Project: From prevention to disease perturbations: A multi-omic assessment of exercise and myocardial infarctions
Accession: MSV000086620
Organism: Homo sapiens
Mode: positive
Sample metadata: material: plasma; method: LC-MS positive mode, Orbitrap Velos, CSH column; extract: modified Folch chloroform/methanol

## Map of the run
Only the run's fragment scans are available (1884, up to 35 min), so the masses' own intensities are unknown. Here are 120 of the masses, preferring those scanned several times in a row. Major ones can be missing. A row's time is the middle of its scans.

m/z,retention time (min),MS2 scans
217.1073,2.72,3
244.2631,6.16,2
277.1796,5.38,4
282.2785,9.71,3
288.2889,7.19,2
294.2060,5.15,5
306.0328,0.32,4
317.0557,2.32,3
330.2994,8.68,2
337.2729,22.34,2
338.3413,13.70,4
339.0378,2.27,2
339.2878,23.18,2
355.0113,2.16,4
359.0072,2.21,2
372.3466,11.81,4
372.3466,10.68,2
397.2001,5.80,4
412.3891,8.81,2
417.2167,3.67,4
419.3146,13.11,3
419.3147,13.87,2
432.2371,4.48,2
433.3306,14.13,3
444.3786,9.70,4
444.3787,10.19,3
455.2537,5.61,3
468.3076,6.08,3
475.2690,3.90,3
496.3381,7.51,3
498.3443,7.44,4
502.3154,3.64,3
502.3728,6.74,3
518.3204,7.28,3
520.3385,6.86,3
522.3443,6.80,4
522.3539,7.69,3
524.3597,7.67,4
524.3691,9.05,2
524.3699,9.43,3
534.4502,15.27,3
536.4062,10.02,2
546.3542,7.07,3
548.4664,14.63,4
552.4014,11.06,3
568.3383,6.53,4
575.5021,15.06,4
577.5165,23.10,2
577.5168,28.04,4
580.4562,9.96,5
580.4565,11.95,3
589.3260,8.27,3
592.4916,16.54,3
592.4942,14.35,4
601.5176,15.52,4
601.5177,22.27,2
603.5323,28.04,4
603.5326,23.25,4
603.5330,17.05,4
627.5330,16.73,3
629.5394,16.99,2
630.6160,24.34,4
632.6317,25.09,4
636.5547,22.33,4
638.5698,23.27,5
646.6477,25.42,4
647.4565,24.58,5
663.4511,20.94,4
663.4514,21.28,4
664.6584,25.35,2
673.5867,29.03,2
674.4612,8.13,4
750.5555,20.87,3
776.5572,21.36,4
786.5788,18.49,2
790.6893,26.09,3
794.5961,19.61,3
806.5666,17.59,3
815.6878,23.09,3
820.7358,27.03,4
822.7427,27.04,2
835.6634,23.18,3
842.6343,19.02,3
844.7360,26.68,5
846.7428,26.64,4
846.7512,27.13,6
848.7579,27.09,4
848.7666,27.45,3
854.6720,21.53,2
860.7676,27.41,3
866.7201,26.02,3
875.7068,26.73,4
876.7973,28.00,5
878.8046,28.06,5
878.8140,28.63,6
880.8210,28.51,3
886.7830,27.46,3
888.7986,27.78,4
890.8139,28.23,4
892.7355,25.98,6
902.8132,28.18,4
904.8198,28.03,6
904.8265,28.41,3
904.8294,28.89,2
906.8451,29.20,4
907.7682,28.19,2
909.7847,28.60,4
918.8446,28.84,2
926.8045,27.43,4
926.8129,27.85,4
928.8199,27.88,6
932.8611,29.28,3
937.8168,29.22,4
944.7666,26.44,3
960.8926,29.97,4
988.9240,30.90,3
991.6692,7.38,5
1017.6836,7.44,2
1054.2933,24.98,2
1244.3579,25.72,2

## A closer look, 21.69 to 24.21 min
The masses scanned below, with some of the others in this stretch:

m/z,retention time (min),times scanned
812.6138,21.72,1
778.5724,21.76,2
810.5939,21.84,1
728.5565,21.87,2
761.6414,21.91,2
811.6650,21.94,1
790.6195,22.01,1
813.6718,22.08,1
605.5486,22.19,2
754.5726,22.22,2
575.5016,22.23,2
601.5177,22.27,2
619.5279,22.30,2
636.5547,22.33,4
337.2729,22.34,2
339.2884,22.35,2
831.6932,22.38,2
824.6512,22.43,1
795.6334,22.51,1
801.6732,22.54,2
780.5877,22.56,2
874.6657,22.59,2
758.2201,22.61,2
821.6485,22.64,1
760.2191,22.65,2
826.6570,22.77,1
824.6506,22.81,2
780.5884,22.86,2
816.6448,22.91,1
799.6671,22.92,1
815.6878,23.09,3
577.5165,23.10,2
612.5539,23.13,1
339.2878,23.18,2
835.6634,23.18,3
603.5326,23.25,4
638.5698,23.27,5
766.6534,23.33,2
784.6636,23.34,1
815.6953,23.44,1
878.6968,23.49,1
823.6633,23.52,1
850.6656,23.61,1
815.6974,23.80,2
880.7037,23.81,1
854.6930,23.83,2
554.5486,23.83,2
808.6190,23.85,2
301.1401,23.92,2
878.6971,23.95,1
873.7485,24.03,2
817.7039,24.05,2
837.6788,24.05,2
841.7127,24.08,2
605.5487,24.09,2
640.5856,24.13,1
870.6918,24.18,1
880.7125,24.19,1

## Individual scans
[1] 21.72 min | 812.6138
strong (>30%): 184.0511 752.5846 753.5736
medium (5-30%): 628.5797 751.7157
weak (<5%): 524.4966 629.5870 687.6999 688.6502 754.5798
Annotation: Best ion formula, uncertain: C46H87NO8P+. A better scan would help confirm this.
Annotated peaks: 629.5870: C42H77O3+

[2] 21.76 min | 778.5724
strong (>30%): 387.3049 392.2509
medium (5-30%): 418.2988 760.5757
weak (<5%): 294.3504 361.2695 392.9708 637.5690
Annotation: Best ion formula, uncertain: C45H81NO7P+. Class: Glycerophospholipids. A better scan would help confirm this.
Annotated peaks: 387.3049: C29H39+

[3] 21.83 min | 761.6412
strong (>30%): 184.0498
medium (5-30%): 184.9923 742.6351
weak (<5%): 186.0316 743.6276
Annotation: A weak lead: SM 38:1;O2, C43H87N2O6P, [M+H]+. The selected precursor is its M+2 isotope peak.

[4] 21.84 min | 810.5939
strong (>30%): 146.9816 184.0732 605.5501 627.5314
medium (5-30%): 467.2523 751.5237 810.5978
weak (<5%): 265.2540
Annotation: Best ion formula, uncertain: C44H86NNaO8P+. A better scan would help confirm this.
Annotated peaks: 810.5978: precursor | 751.5237: C41H77NaO8P+ loss of C3H9N | 467.2523: C23H41NaO6P+ | 146.9816: C2H5NaO4P+

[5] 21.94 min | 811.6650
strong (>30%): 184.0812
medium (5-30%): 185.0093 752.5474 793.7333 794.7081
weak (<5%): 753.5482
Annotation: Best ion formula, uncertain: C47H92N2O6P+. A better scan would help confirm this.

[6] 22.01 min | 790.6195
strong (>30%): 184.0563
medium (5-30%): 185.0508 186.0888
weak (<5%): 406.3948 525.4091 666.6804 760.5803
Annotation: Best ion formula, uncertain: C44H87NO8P+. The selected precursor is its M+2 isotope peak.

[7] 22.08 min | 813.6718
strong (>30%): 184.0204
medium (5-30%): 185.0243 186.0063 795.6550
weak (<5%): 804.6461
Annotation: Best ion formula, uncertain: C47H92N2O6P+. The selected precursor is its M+2 isotope peak.

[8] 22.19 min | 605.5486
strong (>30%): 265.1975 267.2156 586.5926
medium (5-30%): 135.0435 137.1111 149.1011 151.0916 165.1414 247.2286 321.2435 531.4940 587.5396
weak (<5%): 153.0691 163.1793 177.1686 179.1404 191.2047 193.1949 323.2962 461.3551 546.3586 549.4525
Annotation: Ion formula C39H73O4+; adduct and structure open. A better scan would help confirm this.

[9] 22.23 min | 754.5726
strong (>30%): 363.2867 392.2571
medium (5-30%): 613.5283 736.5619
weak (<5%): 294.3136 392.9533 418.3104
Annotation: Best ion formula, uncertain: C43H81NO7P+. Class: Glycerophospholipids. A better scan would help confirm this.
Annotated peaks: 736.5619: C43H79NO6P+ loss of H2O

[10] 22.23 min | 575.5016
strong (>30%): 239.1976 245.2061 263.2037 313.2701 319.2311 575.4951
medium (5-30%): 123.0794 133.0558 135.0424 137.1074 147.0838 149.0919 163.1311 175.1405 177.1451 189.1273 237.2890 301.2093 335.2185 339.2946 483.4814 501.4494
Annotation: By mass alone: 149.0919 C5H13N2O3+, 137.1074 C8H13N2+.

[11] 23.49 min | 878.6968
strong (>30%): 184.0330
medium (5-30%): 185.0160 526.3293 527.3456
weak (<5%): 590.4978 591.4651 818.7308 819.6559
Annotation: Best ion formula, uncertain: C52H97NO7P+. A better scan would help confirm this. Some main peaks are unassigned, so the spectrum may be mixed.

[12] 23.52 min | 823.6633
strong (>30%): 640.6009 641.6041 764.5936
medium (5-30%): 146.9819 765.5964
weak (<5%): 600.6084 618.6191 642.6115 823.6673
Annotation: Ion C46H93N2NaO6P+, likely [M+Na]+ of C46H93N2O6P; structure open.
Annotated peaks: 823.6673: precursor | 764.5936: C43H84NNaO6P+ loss of C3H9N | 146.9819: C2H5NaO4P+

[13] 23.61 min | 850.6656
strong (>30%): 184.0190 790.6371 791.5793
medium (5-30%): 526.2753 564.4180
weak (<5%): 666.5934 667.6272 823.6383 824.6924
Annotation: Best ion formula, uncertain: C50H93NO7P+. Some main peaks are unassigned, so the spectrum may be mixed.

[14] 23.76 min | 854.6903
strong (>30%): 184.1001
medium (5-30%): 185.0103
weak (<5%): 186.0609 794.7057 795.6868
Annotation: A weak lead: PC O-42:4, C50H94NO7P, [M+H]+. The selected precursor is its M+2 isotope peak.

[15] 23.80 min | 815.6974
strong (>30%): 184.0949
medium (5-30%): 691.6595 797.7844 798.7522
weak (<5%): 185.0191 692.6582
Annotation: Best ion formula, uncertain: C47H96N2O6P+. A better scan would help confirm this.

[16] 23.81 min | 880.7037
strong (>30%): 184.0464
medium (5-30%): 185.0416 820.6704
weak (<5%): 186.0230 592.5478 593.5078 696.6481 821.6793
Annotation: Best ion formula, uncertain: C52H97NO7P+. The selected precursor is its M+2 isotope peak.

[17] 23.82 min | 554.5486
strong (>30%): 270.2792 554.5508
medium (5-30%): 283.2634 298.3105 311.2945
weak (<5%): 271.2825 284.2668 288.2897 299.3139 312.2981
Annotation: Best ion formula, uncertain: C35H72NO3+. A better scan would help confirm this.
Annotated peaks: 554.5508: precursor | 311.2945: C20H39O2+ | 298.3105: C19H40NO+ | 288.2897: C17H38NO2+ | 283.2634: C18H35O2+ | 270.2792: C17H36NO+

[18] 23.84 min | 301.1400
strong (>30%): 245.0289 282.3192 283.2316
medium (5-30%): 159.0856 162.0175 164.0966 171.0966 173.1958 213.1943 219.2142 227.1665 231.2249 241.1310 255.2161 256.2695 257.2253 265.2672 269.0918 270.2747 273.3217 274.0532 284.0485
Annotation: Best ion formula, uncertain: C16H22NaO4+. A better scan would help confirm this.

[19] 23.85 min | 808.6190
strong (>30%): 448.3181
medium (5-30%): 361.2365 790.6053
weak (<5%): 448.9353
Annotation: Best ion formula, uncertain: C47H87NO7P+.
Annotated peaks: 448.3181: C23H47NO5P+ | 361.2365: C22H33O4+

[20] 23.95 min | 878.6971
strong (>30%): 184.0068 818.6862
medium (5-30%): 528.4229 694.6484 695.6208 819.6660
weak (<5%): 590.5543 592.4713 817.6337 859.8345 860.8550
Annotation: Ion C52H97NO7P+, likely [M+H]+ of C52H96NO7P; structure open. A better scan would help confirm this.
Annotated peaks: 694.6484: C47H84NO2+

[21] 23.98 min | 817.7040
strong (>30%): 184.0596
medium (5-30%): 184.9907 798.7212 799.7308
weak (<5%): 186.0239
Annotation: Best ion formula, uncertain: C47H96N2O6P+. The selected precursor is its M+2 isotope peak.

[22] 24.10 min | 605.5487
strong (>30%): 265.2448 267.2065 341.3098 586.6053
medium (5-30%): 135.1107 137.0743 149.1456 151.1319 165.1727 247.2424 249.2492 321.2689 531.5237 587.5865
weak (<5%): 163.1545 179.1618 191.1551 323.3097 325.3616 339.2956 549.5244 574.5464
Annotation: Best ion formula, uncertain: C39H73O4+. Some main peaks are unassigned, so the spectrum may be mixed.

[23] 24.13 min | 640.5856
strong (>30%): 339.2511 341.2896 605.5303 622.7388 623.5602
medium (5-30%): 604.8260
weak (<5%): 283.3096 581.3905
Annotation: Ion formula C39H78NO5+; adduct and structure open. A better scan would help confirm this.

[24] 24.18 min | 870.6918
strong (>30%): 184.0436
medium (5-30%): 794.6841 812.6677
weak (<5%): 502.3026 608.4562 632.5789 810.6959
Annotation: A weak lead: PC 42:2, C50H97NO8P, [M]+.

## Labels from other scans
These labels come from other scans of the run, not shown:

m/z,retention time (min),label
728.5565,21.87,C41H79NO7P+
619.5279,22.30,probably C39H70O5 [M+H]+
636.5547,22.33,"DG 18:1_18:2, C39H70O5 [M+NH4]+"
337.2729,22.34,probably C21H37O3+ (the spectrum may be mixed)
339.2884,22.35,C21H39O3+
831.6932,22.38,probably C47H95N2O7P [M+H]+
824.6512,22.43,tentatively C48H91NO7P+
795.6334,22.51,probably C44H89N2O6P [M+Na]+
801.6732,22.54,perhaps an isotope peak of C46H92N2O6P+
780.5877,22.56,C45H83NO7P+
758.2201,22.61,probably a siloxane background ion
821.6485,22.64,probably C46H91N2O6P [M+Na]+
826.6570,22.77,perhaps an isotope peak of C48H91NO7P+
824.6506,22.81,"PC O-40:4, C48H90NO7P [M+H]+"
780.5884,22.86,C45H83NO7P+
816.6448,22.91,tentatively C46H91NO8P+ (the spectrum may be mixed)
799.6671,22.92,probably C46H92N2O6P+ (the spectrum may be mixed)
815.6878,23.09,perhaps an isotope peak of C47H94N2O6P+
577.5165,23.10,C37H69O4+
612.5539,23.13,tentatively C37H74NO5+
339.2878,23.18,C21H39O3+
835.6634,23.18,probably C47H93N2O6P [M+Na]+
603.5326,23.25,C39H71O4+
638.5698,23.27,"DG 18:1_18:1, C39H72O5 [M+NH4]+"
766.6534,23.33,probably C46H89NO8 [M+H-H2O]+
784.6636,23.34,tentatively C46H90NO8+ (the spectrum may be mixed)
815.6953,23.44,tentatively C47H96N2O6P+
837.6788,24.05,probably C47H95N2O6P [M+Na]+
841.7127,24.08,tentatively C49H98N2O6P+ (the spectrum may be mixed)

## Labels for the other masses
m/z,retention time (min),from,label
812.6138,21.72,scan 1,tentatively C46H87NO8P+
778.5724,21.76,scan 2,tentatively C45H81NO7P+
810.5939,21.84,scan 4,tentatively C44H86NNaO8P+
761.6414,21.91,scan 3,perhaps an isotope peak of C43H88N2O6P+
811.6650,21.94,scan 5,tentatively C47H92N2O6P+
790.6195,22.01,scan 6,perhaps an isotope peak of C44H87NO8P+
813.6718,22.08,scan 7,perhaps an isotope peak of C47H92N2O6P+
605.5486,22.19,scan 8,probably C39H73O4+
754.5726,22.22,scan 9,tentatively C43H81NO7P+
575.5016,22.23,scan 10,unknown
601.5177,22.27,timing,probably [M+H-H2O]+ of the molecule that gives 619.5279 (C39H70O5)
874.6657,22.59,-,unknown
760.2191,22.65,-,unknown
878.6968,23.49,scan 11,tentatively C52H97NO7P+ (the spectrum may be mixed)
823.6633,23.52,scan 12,probably C46H93N2O6P [M+Na]+
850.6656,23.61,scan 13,tentatively C50H93NO7P+ (the spectrum may be mixed)
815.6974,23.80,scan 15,tentatively C47H96N2O6P+
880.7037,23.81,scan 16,perhaps an isotope peak of C52H97NO7P+
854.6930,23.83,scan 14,perhaps an isotope peak of C50H95NO7P+
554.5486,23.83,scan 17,tentatively C35H72NO3+
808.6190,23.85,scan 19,tentatively C47H87NO7P+
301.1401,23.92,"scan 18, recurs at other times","tentatively C16H22NaO4+ (perhaps background, or a peak's tail)"
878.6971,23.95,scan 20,probably C52H96NO7P [M+H]+
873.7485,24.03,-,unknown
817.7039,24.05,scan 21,perhaps an isotope peak of C47H96N2O6P+
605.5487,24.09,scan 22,tentatively C39H73O4+ (the spectrum may be mixed)
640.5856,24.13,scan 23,probably C39H78NO5+
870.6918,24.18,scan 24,"tentatively PC 42:2, C50H97NO8P [M]+"
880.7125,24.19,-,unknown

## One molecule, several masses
- At 22.30 min, 2 masses probably come from one molecule, C39H70O5: 619.5279 [M+H]+ and 601.5177 [M+H-H2O]+.